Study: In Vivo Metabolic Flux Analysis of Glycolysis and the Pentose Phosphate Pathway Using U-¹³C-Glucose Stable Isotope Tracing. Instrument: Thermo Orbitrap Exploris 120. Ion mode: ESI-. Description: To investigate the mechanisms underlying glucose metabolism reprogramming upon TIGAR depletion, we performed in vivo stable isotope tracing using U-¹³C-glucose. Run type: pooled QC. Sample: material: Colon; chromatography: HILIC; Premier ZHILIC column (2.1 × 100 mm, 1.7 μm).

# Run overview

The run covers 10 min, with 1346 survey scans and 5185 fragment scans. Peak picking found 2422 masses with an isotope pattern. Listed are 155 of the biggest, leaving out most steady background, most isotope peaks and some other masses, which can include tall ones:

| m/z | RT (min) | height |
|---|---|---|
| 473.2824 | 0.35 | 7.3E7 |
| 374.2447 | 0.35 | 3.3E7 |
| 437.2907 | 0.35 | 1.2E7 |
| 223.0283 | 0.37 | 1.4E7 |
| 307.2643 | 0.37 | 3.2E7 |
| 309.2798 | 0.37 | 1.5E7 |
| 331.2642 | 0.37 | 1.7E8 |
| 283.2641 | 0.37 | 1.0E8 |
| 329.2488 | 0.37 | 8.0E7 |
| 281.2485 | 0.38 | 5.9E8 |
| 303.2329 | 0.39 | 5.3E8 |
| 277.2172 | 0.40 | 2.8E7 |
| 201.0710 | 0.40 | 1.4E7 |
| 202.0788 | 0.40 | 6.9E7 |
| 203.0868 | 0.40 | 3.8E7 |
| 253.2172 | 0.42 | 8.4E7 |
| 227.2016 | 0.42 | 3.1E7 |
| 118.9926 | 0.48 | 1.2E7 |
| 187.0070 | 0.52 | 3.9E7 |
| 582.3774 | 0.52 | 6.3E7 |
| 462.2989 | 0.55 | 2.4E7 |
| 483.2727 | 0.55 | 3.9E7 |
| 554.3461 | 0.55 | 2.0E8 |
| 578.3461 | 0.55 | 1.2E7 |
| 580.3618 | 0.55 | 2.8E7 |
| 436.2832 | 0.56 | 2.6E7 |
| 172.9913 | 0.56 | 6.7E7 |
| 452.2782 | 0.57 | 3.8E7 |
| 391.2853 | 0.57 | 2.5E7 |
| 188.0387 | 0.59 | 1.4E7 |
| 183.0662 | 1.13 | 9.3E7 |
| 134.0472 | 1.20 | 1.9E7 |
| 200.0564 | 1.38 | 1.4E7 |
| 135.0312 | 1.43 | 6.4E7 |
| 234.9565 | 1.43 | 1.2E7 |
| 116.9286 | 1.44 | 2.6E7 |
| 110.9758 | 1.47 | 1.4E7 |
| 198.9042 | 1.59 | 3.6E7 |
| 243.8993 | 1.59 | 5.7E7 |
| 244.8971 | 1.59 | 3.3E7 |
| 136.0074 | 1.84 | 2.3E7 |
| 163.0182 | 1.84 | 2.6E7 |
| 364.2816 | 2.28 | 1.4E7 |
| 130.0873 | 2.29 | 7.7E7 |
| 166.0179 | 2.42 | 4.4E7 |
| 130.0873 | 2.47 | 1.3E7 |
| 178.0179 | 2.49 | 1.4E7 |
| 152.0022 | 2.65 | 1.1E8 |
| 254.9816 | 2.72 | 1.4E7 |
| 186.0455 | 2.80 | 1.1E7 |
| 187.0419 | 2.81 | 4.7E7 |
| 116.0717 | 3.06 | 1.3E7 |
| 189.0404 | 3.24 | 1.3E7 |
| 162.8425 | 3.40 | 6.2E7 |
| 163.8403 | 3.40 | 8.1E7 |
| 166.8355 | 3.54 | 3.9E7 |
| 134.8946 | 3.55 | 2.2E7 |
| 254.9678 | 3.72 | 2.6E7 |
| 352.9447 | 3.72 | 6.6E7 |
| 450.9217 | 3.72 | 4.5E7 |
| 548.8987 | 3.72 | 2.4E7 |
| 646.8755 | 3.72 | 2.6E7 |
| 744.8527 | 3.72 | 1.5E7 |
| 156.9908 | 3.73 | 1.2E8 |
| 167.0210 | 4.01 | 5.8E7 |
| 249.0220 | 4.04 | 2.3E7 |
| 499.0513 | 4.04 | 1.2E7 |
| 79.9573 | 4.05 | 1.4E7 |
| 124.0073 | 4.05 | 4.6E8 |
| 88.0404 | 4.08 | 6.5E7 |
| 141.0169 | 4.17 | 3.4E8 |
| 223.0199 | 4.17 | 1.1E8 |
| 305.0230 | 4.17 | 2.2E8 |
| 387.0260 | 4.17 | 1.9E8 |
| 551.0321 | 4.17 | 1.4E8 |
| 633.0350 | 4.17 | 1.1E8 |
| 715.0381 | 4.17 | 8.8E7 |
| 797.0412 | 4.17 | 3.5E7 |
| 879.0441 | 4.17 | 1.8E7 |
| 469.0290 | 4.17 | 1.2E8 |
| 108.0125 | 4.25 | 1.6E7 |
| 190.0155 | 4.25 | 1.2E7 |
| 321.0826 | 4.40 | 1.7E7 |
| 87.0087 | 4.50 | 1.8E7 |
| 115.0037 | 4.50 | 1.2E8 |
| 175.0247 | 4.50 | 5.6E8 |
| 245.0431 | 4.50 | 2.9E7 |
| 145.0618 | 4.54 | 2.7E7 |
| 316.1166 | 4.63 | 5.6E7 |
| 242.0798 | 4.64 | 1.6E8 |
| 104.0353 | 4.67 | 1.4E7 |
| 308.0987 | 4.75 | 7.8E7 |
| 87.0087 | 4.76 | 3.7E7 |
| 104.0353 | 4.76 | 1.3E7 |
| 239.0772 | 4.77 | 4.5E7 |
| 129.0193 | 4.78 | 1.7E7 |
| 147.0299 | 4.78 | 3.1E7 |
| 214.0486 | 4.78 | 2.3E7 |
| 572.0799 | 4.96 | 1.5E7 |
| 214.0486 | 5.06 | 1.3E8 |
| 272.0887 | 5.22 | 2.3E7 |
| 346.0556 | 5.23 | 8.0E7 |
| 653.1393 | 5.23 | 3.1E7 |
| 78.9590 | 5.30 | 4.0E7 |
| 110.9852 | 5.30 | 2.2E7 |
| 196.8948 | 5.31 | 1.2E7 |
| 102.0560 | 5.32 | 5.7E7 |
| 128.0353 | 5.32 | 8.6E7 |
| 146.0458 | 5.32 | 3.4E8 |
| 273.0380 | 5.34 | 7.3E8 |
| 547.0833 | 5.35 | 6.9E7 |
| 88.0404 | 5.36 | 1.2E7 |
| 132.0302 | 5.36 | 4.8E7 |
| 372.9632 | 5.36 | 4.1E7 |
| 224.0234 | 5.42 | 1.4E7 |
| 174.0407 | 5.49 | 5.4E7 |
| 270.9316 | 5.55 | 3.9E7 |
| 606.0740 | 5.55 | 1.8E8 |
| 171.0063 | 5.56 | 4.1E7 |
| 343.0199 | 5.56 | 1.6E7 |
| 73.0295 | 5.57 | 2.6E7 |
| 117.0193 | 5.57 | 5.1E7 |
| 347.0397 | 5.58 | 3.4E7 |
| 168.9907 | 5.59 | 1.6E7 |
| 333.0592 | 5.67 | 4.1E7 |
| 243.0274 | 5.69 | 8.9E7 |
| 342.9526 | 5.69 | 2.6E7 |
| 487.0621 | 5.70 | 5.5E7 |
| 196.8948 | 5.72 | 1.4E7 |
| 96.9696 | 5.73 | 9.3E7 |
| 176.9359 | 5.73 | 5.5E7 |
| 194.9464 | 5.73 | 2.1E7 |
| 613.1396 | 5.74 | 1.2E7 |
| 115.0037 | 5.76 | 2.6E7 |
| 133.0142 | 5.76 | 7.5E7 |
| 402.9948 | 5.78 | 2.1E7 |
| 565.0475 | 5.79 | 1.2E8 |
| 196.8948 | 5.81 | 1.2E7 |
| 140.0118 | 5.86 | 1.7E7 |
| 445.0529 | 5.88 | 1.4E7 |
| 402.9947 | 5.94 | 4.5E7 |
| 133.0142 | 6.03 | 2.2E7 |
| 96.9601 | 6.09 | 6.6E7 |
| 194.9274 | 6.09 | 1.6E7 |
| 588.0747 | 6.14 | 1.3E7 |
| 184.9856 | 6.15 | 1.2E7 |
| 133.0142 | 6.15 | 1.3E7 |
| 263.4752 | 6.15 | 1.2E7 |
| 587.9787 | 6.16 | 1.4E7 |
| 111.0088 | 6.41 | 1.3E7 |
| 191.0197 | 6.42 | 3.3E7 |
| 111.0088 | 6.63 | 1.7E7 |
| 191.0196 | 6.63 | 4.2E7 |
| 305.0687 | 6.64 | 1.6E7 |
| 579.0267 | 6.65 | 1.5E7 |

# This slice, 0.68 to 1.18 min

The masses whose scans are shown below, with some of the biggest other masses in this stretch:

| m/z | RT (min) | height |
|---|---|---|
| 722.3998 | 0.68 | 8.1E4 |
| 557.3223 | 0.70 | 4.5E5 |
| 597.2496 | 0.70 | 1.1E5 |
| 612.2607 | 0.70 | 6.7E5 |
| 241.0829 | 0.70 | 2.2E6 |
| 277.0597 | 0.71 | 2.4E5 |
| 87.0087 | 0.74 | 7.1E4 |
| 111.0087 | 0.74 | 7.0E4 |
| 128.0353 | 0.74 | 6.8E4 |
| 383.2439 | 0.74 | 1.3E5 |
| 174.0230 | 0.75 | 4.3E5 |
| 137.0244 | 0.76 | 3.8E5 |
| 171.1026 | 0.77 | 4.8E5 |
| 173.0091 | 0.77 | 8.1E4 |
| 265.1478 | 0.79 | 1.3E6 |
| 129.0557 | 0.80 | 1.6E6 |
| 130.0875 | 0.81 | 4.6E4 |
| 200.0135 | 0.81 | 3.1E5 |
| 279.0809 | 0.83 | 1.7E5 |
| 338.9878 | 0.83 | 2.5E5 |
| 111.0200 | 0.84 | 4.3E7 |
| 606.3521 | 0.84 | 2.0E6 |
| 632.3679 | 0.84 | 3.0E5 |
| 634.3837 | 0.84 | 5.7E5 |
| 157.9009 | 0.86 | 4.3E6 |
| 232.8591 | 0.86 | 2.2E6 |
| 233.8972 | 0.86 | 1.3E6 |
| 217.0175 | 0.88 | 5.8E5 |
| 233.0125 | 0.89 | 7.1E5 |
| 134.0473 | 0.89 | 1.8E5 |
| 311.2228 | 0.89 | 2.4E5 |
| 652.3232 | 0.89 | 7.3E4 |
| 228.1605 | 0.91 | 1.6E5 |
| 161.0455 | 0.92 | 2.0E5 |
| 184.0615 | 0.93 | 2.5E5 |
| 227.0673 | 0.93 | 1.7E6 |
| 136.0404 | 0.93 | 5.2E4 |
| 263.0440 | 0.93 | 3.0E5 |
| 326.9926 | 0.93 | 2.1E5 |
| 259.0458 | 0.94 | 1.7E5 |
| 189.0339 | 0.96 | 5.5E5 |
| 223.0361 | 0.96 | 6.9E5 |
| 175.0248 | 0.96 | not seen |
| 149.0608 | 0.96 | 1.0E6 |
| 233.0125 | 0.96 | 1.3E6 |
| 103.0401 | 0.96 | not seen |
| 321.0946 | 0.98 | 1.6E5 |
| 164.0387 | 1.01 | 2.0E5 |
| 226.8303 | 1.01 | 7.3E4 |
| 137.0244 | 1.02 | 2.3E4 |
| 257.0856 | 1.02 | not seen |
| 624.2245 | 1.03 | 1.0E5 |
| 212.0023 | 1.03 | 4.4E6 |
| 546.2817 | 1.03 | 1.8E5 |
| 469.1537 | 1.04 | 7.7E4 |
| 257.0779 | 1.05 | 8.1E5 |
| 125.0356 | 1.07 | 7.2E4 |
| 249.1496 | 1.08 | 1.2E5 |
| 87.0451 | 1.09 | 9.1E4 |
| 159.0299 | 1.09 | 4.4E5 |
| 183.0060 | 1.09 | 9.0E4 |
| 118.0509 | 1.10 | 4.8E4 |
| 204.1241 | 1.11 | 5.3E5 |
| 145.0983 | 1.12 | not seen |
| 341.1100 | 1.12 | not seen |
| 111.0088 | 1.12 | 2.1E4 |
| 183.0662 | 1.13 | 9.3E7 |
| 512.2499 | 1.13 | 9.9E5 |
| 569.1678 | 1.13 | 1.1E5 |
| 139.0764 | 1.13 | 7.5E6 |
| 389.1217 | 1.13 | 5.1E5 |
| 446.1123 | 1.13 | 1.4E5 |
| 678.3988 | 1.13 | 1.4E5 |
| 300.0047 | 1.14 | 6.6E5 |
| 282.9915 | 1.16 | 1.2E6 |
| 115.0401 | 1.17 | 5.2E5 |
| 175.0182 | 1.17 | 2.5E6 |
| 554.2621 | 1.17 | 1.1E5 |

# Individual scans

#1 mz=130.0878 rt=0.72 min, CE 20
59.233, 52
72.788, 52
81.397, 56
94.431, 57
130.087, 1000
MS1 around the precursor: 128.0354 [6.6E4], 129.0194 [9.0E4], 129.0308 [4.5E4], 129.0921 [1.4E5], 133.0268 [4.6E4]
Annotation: Tentative composition C6H12NO2-. May be an in-source fragment.

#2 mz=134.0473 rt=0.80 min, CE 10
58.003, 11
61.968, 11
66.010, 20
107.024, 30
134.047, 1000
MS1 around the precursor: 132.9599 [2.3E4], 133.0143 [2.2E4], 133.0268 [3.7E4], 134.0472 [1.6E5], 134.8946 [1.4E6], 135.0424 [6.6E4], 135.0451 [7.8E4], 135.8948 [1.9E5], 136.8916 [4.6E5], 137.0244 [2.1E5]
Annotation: Composition C5H4N5-; not identified further. Confidence 1.00.

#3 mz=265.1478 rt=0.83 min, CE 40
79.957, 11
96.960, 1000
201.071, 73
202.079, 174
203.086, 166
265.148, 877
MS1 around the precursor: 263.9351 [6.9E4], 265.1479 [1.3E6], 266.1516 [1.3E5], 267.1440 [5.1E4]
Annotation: [M-H]- of C12H26O4S; probably Dodecyl sulfate, CCCCCCCCCCCCOS(=O)(=O)O or a near isomer. Confidence 0.84. Likely class: Organic sulfuric acids and derivatives.
Fragment ions: 265.148 precursor; 96.960 HO4S-

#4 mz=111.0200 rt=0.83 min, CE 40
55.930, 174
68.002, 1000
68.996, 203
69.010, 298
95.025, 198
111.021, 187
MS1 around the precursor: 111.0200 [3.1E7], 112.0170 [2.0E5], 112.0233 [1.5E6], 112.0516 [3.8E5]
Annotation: Composition C4H3N2O2-; not identified further. Confidence 1.00.
Fragment ions: 111.021 precursor; 69.010 C2HN2O- loss of C2H2O; 68.002 C2N2O-•

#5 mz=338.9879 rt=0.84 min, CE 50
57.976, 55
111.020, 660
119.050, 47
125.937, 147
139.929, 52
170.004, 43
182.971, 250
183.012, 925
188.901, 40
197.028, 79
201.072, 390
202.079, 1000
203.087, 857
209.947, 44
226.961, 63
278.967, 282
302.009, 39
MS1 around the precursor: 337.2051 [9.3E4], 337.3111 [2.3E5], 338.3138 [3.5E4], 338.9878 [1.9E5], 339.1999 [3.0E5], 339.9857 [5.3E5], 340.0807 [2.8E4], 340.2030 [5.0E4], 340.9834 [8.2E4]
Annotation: Low-mass fragments fit 111.020 C4H3N2O2-. The spectrum may be mixed.

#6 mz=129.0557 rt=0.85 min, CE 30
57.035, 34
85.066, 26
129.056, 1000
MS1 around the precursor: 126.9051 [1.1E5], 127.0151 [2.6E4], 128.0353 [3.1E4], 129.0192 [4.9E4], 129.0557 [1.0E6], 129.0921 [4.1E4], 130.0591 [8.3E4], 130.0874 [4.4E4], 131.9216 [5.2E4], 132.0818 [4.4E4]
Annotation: Composition C6H9O3-; not identified further. A better scan would help confirm this. Confidence 0.98.
Fragment ions: 129.056 precursor; 85.066 C5H9O- loss of CO2; 57.035 C3H5O- loss of C3H4O2

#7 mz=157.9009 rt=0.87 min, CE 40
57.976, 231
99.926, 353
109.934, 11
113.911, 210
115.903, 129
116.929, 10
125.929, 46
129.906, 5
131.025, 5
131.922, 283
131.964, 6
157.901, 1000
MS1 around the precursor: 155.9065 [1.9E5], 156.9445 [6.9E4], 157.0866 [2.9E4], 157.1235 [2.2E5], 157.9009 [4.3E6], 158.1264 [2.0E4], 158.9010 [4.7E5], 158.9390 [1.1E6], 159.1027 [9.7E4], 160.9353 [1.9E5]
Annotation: Reads as inorganic or metal-containing ion. Confidence 0.80.

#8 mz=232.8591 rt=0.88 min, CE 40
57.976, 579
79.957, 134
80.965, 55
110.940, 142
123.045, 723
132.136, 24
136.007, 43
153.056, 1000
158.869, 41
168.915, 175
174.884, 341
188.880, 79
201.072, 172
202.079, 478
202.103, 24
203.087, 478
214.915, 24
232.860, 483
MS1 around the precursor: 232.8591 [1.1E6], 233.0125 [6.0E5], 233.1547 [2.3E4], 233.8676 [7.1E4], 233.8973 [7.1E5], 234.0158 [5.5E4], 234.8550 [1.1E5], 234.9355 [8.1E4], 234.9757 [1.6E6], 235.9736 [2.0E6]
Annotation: No annotation.

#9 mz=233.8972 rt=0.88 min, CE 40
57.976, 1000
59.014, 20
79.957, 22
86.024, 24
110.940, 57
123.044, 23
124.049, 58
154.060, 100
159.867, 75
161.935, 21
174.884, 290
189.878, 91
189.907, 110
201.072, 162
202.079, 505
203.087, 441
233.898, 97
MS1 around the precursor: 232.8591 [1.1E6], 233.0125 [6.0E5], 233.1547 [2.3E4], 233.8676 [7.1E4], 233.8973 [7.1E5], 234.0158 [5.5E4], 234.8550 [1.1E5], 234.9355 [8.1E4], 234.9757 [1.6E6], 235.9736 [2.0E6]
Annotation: Reads as inorganic or metal-containing ion. Confidence 0.80.

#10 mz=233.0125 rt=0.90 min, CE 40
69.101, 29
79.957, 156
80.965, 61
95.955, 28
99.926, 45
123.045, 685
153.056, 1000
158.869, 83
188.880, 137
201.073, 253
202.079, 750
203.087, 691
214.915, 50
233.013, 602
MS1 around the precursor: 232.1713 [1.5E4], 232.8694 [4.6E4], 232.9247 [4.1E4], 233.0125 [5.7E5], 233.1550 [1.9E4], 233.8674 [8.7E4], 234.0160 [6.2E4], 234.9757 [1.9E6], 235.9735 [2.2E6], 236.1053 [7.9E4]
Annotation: Likely formula C8H10O6S ([M-H]-, ion C8H9O6S-). Confidence 0.99. Likely class: Organic sulfuric acids and derivatives.
Chance of each structure for C8H10O6S [M-H]-: Hydroxy Tyrosol 4-Sulfate, O=S(=O)(O)Oc1ccc(CCO)cc1O, p=0.08; Hydroxytyrosol 3'-sulfate, O=S(=O)(O)Oc1cc(CCO)ccc1O, p=0.07; other, p=0.85
Fragment ions: 233.013 precursor; 153.056 C8H9O3- loss of SO3; 123.045 C7H7O2-; 80.965 HO3S-

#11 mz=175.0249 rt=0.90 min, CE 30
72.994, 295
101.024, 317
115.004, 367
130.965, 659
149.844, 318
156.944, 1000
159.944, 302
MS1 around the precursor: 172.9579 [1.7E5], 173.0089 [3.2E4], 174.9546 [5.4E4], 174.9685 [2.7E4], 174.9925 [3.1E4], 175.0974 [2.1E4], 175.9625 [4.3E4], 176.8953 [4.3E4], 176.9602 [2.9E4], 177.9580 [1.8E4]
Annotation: Composition C6H7O6-; not identified further. Some main peaks are unassigned, so the spectrum may be mixed.

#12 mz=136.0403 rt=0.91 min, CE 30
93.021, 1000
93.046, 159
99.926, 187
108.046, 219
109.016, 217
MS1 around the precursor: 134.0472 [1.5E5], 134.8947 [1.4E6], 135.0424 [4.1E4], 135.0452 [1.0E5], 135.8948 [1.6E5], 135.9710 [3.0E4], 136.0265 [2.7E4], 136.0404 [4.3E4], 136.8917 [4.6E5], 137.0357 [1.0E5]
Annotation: Likely formula C7H7NO2 ([M-H]-, ion C7H6NO2-). The spectrum may be mixed.

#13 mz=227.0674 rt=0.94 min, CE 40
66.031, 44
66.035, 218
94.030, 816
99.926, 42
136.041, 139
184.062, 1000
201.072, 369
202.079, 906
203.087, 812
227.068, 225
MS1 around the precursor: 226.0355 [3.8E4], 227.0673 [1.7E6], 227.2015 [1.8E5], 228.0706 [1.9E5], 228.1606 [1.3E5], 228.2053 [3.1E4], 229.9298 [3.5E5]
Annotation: Tentative composition C9H11N2O5-. This spectrum alone may not be enough to confirm it. Confidence 0.79.
Fragment ions: 227.068 precursor; 184.062 C8H10NO4- loss of HNCO; 136.041 C7H6NO2- loss of C2H5NO3; 94.030 C5H4NO-; 66.035 C4H4N-

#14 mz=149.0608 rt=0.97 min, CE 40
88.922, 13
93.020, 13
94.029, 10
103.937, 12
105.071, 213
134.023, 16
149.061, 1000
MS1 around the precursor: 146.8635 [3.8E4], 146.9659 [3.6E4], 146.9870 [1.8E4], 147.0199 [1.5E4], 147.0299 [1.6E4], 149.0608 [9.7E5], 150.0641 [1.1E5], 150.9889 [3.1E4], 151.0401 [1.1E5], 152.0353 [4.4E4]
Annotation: Likely formula C9H10O2 ([M-H]-, ion C9H9O2-). Confidence 0.96.
Chance of each structure for C9H10O2 [M-H]-: 2,4-dimethylbenzoic acid, Cc1ccc(C(=O)O)c(C)c1, p=0.14; Hydratropic acid, CC(C(=O)O)c1ccccc1, p=0.07; 3,4-Dimethylbenzoic acid, Cc1ccc(C(=O)O)cc1C, p=0.05; other, p=0.74
Fragment ions: 149.061 precursor; 105.071 C8H9- loss of CO2

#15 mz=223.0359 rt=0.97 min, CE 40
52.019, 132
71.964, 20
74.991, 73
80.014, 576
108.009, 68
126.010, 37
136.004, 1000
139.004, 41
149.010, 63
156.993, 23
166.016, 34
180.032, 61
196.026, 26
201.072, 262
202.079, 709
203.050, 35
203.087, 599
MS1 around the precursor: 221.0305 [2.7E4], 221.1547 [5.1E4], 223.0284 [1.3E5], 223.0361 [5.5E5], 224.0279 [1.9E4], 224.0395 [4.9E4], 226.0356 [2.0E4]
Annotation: Low-mass fragments fit 80.014 C4H2NO-, 52.019 C3H2N-.

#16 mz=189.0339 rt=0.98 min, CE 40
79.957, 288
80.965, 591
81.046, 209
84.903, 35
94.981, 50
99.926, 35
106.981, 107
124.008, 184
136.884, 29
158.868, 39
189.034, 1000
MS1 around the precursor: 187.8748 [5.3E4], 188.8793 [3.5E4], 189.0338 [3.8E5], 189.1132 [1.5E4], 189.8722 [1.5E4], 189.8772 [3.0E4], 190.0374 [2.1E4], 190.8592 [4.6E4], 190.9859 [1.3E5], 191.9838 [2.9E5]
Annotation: Likely formula C6H10N2O3S ([M-H]-, ion C6H9N2O3S-). Confidence 0.98.
Fragment ions: 189.034 precursor; 124.008 C2H6NO3S- loss of C4H3N; 106.981 C2H3O3S- loss of C4H6N2; 94.981 CH3O3S- loss of C5H6N2; 81.046 C4H5N2-; 80.965 HO3S-

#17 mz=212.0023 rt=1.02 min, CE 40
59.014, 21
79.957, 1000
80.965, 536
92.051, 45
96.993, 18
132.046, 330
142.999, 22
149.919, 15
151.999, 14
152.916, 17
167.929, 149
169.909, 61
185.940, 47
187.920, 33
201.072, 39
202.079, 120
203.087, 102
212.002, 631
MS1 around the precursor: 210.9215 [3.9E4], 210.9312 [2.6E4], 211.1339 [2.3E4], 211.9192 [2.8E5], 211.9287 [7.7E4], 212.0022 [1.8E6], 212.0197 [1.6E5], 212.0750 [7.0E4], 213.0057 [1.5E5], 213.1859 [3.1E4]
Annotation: Tentatively Indoxyl sulfate, O=S(=O)(O)Oc1c[nH]c2ccccc12 (C8H7NO4S, [M-H]-). Confidence 0.62. Likely class: Organic sulfuric acids and derivatives.
Chance of each structure for C8H7NO4S [M-H]-: Indoxyl sulfate, O=S(=O)(O)Oc1c[nH]c2ccccc12, p=0.62; O=S(=O)(O)Oc1ccc2[nH]ccc2c1 (in silico), p=0.03; other, p=0.35
Fragment ions: 212.002 precursor; 132.046 C8H6NO- loss of SO3; 92.051 C6H6N-; 80.965 HO3S-

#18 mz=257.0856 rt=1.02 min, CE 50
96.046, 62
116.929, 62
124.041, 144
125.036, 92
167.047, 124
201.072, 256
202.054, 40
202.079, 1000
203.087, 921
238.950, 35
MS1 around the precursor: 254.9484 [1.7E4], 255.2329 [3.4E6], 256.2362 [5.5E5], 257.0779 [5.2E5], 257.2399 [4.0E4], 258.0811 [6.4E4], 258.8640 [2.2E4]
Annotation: Unknown.

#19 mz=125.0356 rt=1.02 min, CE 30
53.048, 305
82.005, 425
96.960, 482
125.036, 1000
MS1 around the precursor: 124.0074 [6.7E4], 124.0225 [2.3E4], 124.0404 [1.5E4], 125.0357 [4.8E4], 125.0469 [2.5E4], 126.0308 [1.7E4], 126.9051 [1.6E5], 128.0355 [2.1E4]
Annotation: Tentative composition C5H5N2O2-.

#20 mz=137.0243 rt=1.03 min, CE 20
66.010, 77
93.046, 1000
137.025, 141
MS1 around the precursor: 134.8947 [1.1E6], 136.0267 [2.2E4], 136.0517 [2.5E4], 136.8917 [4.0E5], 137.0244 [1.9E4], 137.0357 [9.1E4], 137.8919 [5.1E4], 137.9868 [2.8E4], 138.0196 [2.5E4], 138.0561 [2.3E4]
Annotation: Composition C7H5O3-; not identified further. A better scan would help confirm this. The spectrum may be mixed.

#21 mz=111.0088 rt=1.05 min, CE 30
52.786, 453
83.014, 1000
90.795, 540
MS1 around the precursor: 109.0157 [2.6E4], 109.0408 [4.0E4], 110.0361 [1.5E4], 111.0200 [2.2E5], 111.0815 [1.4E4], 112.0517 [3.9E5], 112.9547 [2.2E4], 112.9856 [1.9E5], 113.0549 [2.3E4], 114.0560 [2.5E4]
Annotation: Likely formula C5H4O3 ([M-H]-, ion C5H3O3-). A better scan would help confirm this. Confidence 0.92. The spectrum may be mixed.
Chance of each structure for C5H4O3 [M-H]-: 3-hydroxy-2H-pyran-2-one, O=c1occcc1O, p=0.12; 2-hydroxyfuran-3-carbaldehyde, O=Cc1ccoc1O, p=0.05; 5-hydroxyfuran-2-carbaldehyde, O=Cc1ccc(O)o1, p=0.05; 3-hydroxyfuran-2-carbaldehyde, O=Cc1occc1O, p=0.04; 5-hydroxycyclopent-3-ene-1,2-dione, O=C1C=CC(O)C1=O (in silico), p=0.03; other, p=0.71
Fragment ions: 83.014 C4H3O2- loss of CO

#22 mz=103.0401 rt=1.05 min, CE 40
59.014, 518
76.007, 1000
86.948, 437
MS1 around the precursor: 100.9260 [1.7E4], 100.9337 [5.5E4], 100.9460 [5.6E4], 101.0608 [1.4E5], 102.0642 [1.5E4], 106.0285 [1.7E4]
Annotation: Composition C4H7O3-; not identified further.

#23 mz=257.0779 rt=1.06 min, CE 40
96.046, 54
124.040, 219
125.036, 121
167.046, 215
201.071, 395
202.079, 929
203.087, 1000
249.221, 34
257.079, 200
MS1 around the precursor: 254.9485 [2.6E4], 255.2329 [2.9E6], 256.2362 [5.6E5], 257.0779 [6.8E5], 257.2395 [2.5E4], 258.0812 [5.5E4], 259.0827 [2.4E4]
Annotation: Tentative composition C10H13N2O6-. Some main peaks are unassigned, so the spectrum may be mixed.

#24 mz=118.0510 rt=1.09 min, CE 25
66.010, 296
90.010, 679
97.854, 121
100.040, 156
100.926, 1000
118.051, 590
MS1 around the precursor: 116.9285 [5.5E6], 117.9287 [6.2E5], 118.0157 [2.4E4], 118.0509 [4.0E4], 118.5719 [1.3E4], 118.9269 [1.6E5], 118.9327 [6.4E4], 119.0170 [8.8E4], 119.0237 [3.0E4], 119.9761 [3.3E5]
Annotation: Composition C4H8NO3-; not identified further. A better scan would help confirm this. The spectrum may be mixed.

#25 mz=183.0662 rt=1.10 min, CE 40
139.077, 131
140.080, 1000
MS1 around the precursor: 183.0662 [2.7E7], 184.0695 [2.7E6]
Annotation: Composition C9H11O4-; not identified further. Some main peaks are unassigned, so the spectrum may be mixed.

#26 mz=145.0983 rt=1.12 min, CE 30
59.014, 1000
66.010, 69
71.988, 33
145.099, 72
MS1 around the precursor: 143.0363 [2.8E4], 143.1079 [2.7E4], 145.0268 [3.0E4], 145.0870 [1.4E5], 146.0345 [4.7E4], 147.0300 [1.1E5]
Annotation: Composition C6H13N2O2-; not identified further. Confidence 0.98.
Fragment ions: 145.099 precursor; 59.014 C2H3O2- loss of C4H10N2

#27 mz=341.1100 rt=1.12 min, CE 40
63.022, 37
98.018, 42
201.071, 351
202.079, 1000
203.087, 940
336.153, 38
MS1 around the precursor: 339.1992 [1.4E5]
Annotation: Formula candidates: C24H18Cl- 0.33; C22H14FN2O- 0.16.

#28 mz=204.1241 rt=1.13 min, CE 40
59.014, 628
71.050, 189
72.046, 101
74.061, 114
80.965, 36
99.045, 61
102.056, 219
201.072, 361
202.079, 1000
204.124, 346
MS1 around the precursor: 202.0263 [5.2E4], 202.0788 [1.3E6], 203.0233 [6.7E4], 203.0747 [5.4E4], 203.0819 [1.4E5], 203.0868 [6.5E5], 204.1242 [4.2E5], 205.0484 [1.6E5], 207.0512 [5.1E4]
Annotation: Composition C9H18NO4-; not identified further.

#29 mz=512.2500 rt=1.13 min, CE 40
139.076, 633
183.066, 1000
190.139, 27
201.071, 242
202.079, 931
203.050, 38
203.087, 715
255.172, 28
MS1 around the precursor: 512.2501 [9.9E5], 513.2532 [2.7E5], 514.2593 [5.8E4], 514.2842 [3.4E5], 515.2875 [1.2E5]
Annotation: Ion C25H38NO10-; neutral C25H39NO10, RDBE 7; structure open.
Fragment ions: 183.066 C9H11O4-; 139.076 C8H11O2-

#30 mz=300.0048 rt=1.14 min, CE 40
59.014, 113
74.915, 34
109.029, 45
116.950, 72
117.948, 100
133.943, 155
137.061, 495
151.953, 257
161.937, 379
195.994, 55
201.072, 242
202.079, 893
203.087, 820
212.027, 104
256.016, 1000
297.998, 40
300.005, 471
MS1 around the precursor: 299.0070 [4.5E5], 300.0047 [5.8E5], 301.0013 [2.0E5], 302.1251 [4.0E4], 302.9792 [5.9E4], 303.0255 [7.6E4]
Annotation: Precursor loses CO2 to 256.016. Low-mass fragments fit 59.014 C2H3O2-.

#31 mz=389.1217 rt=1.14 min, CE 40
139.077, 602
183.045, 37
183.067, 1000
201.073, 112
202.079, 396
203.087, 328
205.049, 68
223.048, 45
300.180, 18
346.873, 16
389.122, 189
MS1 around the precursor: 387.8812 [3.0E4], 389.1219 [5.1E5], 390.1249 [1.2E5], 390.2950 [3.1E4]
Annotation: Low-mass fragments fit 139.077 C8H11O2-.

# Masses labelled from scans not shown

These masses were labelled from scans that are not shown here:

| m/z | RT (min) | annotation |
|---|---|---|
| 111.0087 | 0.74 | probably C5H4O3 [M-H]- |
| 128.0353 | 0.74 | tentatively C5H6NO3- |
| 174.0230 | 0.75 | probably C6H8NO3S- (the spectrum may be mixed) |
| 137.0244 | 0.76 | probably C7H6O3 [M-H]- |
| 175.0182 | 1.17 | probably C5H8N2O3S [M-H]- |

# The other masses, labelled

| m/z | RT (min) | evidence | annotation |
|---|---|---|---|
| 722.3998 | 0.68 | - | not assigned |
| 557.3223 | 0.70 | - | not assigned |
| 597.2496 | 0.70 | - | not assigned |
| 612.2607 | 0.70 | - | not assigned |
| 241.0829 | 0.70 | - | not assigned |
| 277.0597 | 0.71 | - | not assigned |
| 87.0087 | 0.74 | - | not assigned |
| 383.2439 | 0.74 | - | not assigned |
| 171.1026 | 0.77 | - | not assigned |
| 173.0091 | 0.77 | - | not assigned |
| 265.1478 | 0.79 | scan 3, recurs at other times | likely Dodecyl sulfate or an isomer, C12H26O4S [M-H]-, usually a lab contaminant (perhaps background, or a peak's tail) |
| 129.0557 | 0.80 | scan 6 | probably C6H9O3- |
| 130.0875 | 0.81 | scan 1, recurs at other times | tentatively C6H12NO2- (perhaps background, or a peak's tail) |
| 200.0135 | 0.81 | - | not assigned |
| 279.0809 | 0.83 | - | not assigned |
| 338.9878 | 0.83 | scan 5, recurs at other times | not assigned (perhaps background, or a peak's tail) |
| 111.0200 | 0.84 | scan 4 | C4H3N2O2- |
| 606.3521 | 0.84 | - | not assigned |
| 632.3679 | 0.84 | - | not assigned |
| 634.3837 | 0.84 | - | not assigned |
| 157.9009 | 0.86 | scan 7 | probably an inorganic or metal-containing ion |
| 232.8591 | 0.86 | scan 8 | not assigned |
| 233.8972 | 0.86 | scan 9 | probably an inorganic or metal-containing ion |
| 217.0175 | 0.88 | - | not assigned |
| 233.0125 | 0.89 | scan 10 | probably C8H10O6S [M-H]- |
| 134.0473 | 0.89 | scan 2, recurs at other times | C5H4N5- (perhaps background, or a peak's tail) |
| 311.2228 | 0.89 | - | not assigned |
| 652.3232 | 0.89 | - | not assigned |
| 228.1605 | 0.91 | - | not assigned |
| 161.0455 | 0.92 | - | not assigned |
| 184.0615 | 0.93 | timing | probably an in-source fragment of the molecule that gives 227.0673 (tentatively C9H11N2O5-) |
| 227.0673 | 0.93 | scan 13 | tentatively C9H11N2O5- |
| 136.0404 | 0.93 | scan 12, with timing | C7H6NO2-, probably an in-source fragment of the molecule that gives 227.0673 (tentatively C9H11N2O5-) |
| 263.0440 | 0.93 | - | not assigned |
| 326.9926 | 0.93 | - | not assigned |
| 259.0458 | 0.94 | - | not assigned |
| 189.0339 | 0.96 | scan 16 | probably C6H10N2O3S [M-H]- |
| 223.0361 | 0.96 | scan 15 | not assigned |
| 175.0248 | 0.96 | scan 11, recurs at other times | probably C6H7O6- (the spectrum may be mixed) (not in the survey scan, so doubtful) (perhaps background, or a peak's tail) |
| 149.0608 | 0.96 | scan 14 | probably C9H10O2 [M-H]- |
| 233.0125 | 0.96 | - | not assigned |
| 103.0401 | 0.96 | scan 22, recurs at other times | probably C4H7O3- (not in the survey scan, so doubtful) (perhaps background, or a peak's tail) |
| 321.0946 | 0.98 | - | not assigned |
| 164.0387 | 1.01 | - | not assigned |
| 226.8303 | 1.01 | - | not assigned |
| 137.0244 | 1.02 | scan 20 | probably C7H5O3- (the spectrum may be mixed) |
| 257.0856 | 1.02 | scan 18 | not assigned |
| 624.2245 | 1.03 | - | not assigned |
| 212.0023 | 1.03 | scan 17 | tentatively Indoxyl sulfate, C8H7NO4S [M-H]- |
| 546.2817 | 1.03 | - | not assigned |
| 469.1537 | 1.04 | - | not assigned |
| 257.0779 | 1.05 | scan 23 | tentatively C10H13N2O6- (the spectrum may be mixed) |
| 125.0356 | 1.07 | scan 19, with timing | C5H5N2O2-, probably an in-source fragment of the molecule that gives 257.0779 (tentatively C10H13N2O6-) |
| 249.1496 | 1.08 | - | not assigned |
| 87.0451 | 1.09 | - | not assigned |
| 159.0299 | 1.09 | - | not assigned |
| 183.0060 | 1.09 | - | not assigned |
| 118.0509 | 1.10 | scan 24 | probably C4H8NO3- (the spectrum may be mixed) |
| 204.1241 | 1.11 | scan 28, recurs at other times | probably C9H18NO4- (perhaps background, or a peak's tail) |
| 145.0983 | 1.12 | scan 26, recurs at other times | C6H13N2O2- (not in the survey scan, so doubtful) (perhaps background, or a peak's tail) |
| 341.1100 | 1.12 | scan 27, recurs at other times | not assigned (perhaps background, or a peak's tail) |
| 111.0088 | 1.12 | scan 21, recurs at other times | probably C5H4O3 [M-H]- (the spectrum may be mixed) (perhaps background, or a peak's tail) |
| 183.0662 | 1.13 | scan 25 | probably C9H11O4- (the spectrum may be mixed) |
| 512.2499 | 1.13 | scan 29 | C25H38NO10- |
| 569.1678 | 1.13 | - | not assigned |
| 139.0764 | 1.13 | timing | probably an in-source fragment of the molecule that gives 183.0662 (C9H11O4-) |
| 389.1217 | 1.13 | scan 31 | not assigned |
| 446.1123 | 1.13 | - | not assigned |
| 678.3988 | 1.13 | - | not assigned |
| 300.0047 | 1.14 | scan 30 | not assigned |
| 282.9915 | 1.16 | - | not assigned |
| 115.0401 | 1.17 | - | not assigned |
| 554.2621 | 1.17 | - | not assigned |